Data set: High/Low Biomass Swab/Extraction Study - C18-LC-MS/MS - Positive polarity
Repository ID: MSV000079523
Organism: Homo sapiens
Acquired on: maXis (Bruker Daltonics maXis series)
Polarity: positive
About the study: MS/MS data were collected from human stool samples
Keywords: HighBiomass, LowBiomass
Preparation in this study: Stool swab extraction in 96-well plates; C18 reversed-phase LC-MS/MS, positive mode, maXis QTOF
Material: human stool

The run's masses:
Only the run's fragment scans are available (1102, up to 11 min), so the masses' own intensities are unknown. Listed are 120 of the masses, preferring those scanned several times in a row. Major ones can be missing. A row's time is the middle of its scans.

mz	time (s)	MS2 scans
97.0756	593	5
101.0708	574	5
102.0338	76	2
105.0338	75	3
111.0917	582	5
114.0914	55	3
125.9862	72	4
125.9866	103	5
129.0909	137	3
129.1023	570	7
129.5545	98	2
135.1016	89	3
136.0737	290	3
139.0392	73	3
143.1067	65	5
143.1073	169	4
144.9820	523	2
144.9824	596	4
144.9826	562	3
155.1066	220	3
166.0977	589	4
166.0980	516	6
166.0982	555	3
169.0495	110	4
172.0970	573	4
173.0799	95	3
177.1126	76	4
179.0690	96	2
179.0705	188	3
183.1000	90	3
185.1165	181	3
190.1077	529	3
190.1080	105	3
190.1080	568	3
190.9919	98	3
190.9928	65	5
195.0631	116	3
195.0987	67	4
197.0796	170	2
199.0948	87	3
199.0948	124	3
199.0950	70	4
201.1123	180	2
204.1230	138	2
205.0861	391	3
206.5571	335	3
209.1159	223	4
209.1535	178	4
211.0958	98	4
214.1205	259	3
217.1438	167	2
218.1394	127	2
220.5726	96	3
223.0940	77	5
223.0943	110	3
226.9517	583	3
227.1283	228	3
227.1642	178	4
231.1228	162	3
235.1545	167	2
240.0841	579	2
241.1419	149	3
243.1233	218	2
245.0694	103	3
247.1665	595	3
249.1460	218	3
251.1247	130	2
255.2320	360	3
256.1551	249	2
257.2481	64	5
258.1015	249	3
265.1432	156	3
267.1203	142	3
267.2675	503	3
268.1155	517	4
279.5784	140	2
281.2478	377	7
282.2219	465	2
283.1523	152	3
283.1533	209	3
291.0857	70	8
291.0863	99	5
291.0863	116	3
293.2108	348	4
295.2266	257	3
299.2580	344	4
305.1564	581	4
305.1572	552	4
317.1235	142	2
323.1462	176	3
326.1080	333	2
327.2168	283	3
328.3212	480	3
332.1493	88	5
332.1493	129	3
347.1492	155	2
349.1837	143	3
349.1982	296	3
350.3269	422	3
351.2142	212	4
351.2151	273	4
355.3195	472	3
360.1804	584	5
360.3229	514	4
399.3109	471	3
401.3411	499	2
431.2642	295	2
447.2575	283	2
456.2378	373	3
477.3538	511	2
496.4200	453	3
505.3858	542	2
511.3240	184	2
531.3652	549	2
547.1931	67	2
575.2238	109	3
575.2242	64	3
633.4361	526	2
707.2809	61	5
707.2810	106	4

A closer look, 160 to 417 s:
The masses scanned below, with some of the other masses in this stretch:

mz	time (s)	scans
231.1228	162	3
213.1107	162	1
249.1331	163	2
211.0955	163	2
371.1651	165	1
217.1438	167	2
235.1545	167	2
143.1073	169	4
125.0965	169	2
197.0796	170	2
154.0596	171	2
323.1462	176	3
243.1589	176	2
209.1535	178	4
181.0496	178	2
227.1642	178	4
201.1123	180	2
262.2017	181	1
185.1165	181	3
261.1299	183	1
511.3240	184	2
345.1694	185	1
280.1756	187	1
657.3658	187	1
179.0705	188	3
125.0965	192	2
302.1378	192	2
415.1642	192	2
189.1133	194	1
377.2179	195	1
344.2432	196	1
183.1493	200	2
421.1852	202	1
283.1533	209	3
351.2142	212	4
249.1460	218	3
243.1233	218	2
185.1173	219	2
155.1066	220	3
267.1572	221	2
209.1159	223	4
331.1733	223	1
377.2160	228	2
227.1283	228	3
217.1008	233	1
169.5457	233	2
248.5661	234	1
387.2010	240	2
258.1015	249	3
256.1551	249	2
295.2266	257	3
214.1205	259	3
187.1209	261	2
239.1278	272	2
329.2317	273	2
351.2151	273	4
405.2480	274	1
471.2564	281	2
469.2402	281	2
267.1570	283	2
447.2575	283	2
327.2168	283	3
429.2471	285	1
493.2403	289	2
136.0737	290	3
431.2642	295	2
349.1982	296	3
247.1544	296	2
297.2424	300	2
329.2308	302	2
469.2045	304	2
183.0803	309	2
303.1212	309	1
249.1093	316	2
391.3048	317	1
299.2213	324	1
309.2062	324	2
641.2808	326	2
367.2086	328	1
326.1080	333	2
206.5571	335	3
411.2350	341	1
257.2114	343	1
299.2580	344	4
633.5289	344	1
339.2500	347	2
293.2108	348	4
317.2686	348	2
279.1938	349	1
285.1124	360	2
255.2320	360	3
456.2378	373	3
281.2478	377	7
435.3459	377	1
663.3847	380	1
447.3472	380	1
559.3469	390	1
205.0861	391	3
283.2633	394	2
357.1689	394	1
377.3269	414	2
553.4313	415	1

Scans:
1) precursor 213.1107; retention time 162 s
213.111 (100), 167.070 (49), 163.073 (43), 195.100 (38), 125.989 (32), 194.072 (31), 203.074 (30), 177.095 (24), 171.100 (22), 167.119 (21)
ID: Ion formula probably C11H17O4+. This scan alone may not settle the call. Much of the strong signal is not assigned to this ion.

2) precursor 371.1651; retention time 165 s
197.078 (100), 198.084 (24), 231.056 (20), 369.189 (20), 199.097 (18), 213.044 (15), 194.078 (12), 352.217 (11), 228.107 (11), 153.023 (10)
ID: Ion formula probably C16H28NaO8+. Another ion of the same compound would help confirm this. Confidence 0.59.
Peak formulas, by exact mass: 197.078 C8H14NaO4+; 199.097 C10H15O4+

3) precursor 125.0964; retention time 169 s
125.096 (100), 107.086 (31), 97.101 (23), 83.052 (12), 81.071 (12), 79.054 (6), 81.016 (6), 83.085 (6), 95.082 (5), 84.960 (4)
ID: Composition C8H13O+; not identified further. Confidence 1.00.
Possible structures for C8H12O [M+H]+ (probability): 2,5,5-trimethylcyclopent-2-en-1-one, CC1=CCC(C)(C)C1=O 0.04; 2,3-Dimethyl-2-cyclohexen-1-one, CC1=C(C)C(=O)CCC1 0.04; 3,5-dimethylhexa-2,4-dienal, CC(C)=CC(C)=CC=O 0.03; CC1=C(C=O)C(C)CC1 (in silico) 0.03; other 0.86
Peak formulas, by exact mass: 79.054 C6H7+ loss of C2H6O; 81.071 C6H9+ loss of C2H4O; 83.085 C6H11+ loss of C2H2O; 97.101 C7H13+ loss of CO; 107.086 C8H11+ loss of H2O; 125.096 C8H13O+ (precursor)

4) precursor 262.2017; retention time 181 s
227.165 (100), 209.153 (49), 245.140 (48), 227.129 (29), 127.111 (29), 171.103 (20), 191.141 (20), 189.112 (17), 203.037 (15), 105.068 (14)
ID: Ion formula probably C13H28NO4+. Confidence 0.81.
Peak formulas, by exact mass: 127.111 C8H15O+; 189.112 C9H17O4+ loss of C4H11N; 191.141 C13H19O+; 209.153 C13H21O2+ loss of 2 H2O + NH3; 227.165 C13H23O3+ loss of H2O + NH3

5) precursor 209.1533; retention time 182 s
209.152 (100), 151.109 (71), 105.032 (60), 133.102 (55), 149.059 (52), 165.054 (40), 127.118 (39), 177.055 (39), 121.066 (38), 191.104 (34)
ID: Ion formula probably C13H21O2+. This scan alone may not settle the call. Much of the strong signal is not assigned to this ion.

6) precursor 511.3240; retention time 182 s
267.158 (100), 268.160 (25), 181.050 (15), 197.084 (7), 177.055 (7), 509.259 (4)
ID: Composition C26H48NaO8+; not identified further. This scan alone may not settle the call. Confidence 0.96.
Peak formulas, by exact mass: 177.055 C10H9O3+; 181.050 C9H9O4+

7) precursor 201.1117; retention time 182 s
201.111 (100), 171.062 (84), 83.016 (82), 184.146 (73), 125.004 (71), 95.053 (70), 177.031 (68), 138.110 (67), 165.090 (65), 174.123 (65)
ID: Ion formula probably C10H17O4+. This scan alone may not settle the call. Much of the strong signal is not assigned to this ion.

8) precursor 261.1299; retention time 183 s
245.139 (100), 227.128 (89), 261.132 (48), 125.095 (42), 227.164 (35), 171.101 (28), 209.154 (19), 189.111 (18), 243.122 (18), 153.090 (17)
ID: Formula: undetermined. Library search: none.

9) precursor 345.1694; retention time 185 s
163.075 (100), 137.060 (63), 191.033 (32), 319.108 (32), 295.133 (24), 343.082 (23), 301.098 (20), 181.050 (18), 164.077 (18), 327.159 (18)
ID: Composition C20H25O5+; not identified further. Confidence 0.99.
Peak formulas, by exact mass: 137.060 C8H9O2+; 163.075 C10H11O2+; 181.050 C9H9O4+; 191.033 C10H7O4+; 295.133 C19H19O3+; 327.159 C20H23O4+ loss of H2O

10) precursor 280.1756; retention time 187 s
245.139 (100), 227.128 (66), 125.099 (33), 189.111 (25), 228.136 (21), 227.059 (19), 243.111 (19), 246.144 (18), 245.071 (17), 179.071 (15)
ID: Tentatively the lipid MG 9:1;O2 (C12H22O6, [M+NH4]+). Confidence 0.57.
Peak formulas, by exact mass: 189.111 C9H17O4+ loss of C3H9NO2; 227.128 C12H19O4+ loss of 2 H2O + NH3; 245.139 C12H21O5+ loss of H2O + NH3

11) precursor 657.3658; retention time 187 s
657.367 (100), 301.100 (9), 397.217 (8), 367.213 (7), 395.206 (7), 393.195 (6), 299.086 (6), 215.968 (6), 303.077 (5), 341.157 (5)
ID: Ion formula probably C28H58NaO15+. Another ion of the same compound would help confirm this.

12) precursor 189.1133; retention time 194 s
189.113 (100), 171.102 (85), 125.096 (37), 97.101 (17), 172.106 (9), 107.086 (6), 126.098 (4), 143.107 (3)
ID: [M+H]+ of Azelaic acid (C9H16O4); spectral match. O=C(O)CCCCCCCC(=O)O.
Peak formulas, by exact mass: 97.101 C7H13+ loss of C2H4O4; 107.086 C8H11+; 125.096 C8H13O+ loss of CH2O2 + H2O; 143.107 C8H15O2+ loss of CH2O2; 171.102 C9H15O3+ loss of H2O; 189.113 C9H17O4+ (precursor)

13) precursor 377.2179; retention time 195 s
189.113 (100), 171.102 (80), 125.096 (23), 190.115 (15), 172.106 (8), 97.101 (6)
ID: Appears at about the same time as scan 12, and together they fit one molecule, C9H16O4, as [M+H]+ there and [2M+H]+ here. The ion is then C18H33O8+.
Peak formulas, by exact mass: 97.101 C7H13+; 125.096 C8H13O+; 171.102 C9H15O3+; 189.113 C9H17O4+

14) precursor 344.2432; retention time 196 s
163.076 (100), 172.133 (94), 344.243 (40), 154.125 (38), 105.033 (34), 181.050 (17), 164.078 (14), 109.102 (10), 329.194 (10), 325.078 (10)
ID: By mass alone: 109.102 C8H13+. Formula: undetermined. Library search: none.

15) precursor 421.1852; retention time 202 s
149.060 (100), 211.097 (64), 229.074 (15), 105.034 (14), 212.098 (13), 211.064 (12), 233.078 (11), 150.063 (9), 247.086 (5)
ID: Tentatively 2-(2-Hydroxyethoxy)ethyl benzoate, O=C(OCCOCCO)c1ccccc1 (C11H14O4, [2M+H]+). Confidence 0.68. Class: Benzene and substituted derivatives. Another ion of the same compound would help confirm this.
Peak formulas, by exact mass: 105.034 C7H5O+; 149.060 C9H9O2+; 211.097 C11H15O4+

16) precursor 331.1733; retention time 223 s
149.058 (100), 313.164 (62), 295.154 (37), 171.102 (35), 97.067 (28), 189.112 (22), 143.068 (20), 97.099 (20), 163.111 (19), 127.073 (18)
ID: Losses from the precursor: H2O to 313.164, 2 H2O to 295.154. Formula candidates: C14H28NaO7+, score 0.19. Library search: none.

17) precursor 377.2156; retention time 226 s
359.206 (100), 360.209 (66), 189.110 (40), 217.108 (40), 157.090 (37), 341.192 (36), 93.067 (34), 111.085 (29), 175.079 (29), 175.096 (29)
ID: Losses from the precursor: H2O to 359.206, 2 H2O to 341.192. Formula: undetermined. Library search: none.

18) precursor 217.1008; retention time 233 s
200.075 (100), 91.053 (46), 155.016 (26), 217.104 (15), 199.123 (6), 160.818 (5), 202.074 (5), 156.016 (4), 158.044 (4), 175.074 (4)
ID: Ion C9H17N2O2S+, likely [M+NH4]+ of C9H13NO2S; structure open. Confidence 0.92. Class: Benzene and substituted derivatives.
Possible structures for C9H13NO2S [M+NH4]+ (probability): N1,N1,4-trimethylbenzene-1-sulfonamide, Cc1ccc(S(=O)(=O)N(C)C)cc1 0.10; Ethyl tosylamide, CCNS(=O)(=O)c1ccc(C)cc1 0.04; other 0.86
Peak formulas, by exact mass: 91.053 C7H7+; 200.075 C9H14NO2S+ loss of NH3

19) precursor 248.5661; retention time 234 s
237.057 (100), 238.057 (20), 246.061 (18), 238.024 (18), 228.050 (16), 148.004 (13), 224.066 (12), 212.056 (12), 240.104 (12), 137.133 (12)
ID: Formula: undetermined. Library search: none.

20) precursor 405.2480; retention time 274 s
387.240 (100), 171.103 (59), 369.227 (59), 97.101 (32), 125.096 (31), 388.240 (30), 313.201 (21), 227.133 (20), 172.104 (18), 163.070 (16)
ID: Losses from the precursor: H2O to 387.240, 2 H2O to 369.227. By mass alone: 97.101 C7H13+. Formula candidates: C21H33N4O4+, score 0.09; C19H34N4NaO4+, score 0.09. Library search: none.

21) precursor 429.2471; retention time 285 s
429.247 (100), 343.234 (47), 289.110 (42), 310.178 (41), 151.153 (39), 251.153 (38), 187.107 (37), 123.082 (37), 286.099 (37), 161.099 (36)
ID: Ion formula probably C22H37O8+. Another ion of the same compound would help confirm this. Much of the strong signal is not assigned to this ion.

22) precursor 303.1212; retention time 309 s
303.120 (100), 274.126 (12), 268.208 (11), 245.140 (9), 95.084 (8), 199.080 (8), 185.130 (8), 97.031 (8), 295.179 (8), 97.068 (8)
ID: Ion formula probably C15H20NaO5+. Another ion of the same compound would help confirm this.

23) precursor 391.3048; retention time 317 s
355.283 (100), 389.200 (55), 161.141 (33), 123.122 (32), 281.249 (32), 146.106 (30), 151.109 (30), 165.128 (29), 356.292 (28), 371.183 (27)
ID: Losses from the precursor: 2 H2O to 355.283. By mass alone: 161.141 C6H17N4O+. Formula: undetermined. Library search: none.

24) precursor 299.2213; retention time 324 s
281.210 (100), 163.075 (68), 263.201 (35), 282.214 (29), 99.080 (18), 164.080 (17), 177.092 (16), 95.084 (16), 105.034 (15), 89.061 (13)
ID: Ion formula probably C17H31O4+. Confidence 0.80.
Peak formulas, by exact mass: 99.080 C6H11O+; 105.034 C7H5O+; 163.075 C10H11O2+; 263.201 C17H27O2+ loss of 2 H2O; 281.210 C17H29O3+ loss of H2O

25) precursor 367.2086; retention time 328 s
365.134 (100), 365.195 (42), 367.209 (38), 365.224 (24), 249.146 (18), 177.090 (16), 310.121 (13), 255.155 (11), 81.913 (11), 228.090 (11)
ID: Ion formula probably C18H32NaO6+. Another ion of the same compound would help confirm this.

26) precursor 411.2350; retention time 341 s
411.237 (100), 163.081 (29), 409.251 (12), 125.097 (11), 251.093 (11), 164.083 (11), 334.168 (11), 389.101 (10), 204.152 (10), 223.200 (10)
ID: Ion formula probably C20H36NaO7+. Another ion of the same compound would help confirm this.

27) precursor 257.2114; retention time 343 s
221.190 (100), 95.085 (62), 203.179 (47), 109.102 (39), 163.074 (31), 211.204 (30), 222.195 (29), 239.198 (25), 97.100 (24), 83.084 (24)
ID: Composition C15H29O3+; not identified further. Confidence 0.97.
Peak formulas, by exact mass: 83.084 C6H11+; 95.085 C7H11+; 97.100 C7H13+; 109.102 C8H13+; 203.179 C15H23+ loss of 3 H2O; 221.190 C15H25O+ loss of 2 H2O

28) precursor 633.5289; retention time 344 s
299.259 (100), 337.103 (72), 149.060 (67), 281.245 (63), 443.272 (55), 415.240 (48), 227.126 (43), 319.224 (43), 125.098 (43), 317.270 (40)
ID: Ion formula probably C36H73O8+. Another ion of the same compound would help confirm this.

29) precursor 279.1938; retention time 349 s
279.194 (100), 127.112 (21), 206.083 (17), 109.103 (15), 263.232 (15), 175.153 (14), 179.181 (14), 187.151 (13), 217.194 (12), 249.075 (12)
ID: Ion formula probably C17H27O3+. This spectrum alone may not be enough to confirm it. Much of the strong signal is not assigned to this ion.

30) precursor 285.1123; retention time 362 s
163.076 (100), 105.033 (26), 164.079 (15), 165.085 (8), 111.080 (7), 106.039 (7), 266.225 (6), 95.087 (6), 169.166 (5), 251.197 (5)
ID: Ion C17H17O4+, likely [M+H]+ of C17H16O4; structure open. Confidence 0.98.
Possible structures for C17H16O4 [M+H]+ (probability): CC(COC(=O)c1ccccc1)OC(=O)c1ccccc1 0.50; 3-benzoyloxypropyl benzoate, O=C(OCCCOC(=O)c1ccccc1)c1ccccc1 0.14; other 0.36
Peak formulas, by exact mass: 95.087 C7H11+; 105.033 C7H5O+; 111.080 C7H11O+; 163.076 C10H11O2+

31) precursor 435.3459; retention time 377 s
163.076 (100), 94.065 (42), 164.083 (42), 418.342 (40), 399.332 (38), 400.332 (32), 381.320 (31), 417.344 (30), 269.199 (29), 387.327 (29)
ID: Ion formula probably C27H47O4+. This scan alone may not settle the call. Much of the strong signal is not assigned to this ion.

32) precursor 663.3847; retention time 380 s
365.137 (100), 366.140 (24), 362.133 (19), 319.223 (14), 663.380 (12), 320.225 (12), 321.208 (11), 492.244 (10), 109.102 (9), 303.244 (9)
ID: By mass alone: 109.102 C8H13+. Formula candidates: C35H55N2O10+, score 0.10. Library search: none.

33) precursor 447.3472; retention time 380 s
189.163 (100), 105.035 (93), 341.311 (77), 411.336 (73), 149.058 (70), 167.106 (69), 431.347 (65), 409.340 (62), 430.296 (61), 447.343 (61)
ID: Ion formula probably C28H47O4+. Much of the strong signal is not assigned to this ion.

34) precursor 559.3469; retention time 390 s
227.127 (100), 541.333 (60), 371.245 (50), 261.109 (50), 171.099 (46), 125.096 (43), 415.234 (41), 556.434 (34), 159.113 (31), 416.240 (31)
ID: Losses from the precursor: H2O to 541.333. Formula candidates: C27H52NaO10+, score 0.26. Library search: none.

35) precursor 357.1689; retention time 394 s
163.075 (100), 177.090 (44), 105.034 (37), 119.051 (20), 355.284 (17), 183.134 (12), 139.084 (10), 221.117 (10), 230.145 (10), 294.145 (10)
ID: Ion formula probably C21H25O5+. Confidence 0.85.
Possible structures (probability): Hexahydrocurcumin, COc1cc(CCC(=O)CC(O)CCc2ccc(O)c(OC)c2)ccc1O as [M+H-H2O]+ 0.27; 3-(3-benzoyloxypropoxy)propyl 4-methylbenzoate, Cc1ccc(C(=O)OCCCOCCCOC(=O)c2ccccc2)cc1 as [M+H]+ 0.09; other 0.64
Peak formulas, by exact mass: 105.034 C7H5O+; 163.075 C10H11O2+; 177.090 C11H13O2+; 221.117 C13H17O3+

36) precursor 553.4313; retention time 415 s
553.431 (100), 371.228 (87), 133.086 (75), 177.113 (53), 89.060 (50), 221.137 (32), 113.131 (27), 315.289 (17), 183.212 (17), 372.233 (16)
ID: Ion C29H61O9+, likely [M+H]+ of C29H60O9; structure open. Confidence 0.95. Class: Organooxygen compounds.
Possible structures for C29H60O9 [M+H]+ (probability): CCCCCCCCCCCCCOCCOCCOCCOCCOCCOCCOCCOCCO 0.36; CC(C)CCCCCCCCCCOCCOCCOCCOCCOCCOCCOCCOCCO 0.05; other 0.59
Peak formulas, by exact mass: 89.060 C4H9O2+; 113.131 C8H17+; 133.086 C6H13O3+; 177.113 C8H17O4+; 183.212 C13H27+; 221.137 C10H21O5+; 315.289 C19H39O3+; 371.228 C16H35O9+; 553.431 C29H61O9+ (precursor)

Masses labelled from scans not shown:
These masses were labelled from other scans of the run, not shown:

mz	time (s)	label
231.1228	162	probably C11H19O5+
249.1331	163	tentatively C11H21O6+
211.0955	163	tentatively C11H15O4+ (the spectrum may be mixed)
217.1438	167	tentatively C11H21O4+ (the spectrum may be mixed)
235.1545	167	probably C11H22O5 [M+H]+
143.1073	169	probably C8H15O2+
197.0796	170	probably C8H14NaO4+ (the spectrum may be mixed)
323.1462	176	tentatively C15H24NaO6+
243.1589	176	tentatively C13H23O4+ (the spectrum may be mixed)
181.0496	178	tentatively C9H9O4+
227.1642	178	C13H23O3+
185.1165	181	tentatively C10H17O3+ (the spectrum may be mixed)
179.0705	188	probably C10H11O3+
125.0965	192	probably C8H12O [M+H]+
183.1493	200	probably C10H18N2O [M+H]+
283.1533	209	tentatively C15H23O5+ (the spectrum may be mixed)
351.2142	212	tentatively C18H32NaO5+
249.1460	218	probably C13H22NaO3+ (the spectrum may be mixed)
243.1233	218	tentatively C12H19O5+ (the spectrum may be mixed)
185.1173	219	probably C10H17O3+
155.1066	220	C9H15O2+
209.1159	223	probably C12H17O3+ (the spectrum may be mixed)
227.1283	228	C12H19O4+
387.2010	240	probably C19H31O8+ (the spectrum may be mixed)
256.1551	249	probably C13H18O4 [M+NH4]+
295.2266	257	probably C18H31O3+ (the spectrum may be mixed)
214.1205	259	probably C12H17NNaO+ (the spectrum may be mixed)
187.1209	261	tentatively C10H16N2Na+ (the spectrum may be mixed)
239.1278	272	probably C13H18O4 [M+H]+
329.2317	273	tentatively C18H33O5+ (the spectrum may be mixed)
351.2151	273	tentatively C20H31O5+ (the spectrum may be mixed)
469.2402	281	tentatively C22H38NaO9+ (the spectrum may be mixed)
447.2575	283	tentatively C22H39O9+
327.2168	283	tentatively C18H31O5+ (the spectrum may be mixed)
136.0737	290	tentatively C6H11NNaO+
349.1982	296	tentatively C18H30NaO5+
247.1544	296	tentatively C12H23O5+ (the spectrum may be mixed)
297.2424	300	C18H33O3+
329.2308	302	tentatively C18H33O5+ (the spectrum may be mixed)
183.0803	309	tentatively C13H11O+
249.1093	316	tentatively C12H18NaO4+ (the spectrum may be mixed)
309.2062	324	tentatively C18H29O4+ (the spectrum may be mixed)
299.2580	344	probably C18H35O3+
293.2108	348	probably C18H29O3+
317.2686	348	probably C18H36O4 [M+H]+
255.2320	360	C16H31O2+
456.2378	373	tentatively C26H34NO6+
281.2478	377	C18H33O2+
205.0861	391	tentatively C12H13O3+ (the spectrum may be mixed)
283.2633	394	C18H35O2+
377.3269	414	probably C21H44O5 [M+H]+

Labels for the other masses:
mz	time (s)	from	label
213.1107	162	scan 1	tentatively C11H17O4+ (the spectrum may be mixed)
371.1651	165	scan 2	tentatively C16H28NaO8+
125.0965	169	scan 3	C8H13O+
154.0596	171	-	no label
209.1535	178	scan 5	tentatively C13H21O2+ (the spectrum may be mixed)
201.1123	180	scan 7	tentatively C10H17O4+ (the spectrum may be mixed)
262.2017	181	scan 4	tentatively C13H28NO4+
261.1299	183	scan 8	no label
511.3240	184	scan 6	probably C26H48NaO8+
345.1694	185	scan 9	C20H25O5+
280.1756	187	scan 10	tentatively MG 9:1;O2, C12H22O6 [M+NH4]+
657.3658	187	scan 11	tentatively C28H58NaO15+
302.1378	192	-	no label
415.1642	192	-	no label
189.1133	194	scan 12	putatively Azelaic acid, C9H16O4 [M+H]+
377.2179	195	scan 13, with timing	probably [2M+H]+ of the molecule that gives 189.1133 (putatively Azelaic acid)
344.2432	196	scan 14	no label
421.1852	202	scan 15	tentatively 2-(2-Hydroxyethoxy)ethyl benzoate, C11H14O4 [2M+H]+, usually a lab contaminant
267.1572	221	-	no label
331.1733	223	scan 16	no label
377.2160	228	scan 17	no label
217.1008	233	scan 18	probably C9H13NO2S [M+NH4]+
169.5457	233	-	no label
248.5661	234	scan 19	no label
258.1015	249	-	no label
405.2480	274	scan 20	no label
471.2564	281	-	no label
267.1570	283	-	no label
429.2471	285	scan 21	tentatively C22H37O8+ (the spectrum may be mixed)
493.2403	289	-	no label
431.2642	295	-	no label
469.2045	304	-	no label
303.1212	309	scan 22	tentatively C15H20NaO5+
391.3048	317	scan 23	no label
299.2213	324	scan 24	tentatively C17H31O4+
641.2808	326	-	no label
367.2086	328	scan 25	tentatively C18H32NaO6+
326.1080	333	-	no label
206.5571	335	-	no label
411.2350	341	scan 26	tentatively C20H36NaO7+
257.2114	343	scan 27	C15H29O3+
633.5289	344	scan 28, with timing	probably [2M+H]+ of the molecule that gives 317.2686 (C18H36O4)
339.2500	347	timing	probably [M+Na]+ of the molecule that gives 317.2686 (C18H36O4)
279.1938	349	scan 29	tentatively C17H27O3+ (the spectrum may be mixed)
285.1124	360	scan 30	probably C17H16O4 [M+H]+
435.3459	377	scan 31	tentatively C27H47O4+ (the spectrum may be mixed)
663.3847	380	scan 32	no label
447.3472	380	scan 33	tentatively C28H47O4+ (the spectrum may be mixed)
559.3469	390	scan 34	no label
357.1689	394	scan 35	tentatively C21H25O5+
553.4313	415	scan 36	probably C29H60O9 [M+H]+

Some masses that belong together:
- At 194 s, 2 masses probably come from one molecule, putatively Azelaic acid (C9H16O4): 189.1133 [M+H]+ and 377.2179 [2M+H]+.
- At 348 s, 3 masses probably come from one molecule, C18H36O4: 317.2686 [M+H]+, 339.2500 [M+Na]+ and 633.5289 [2M+H]+.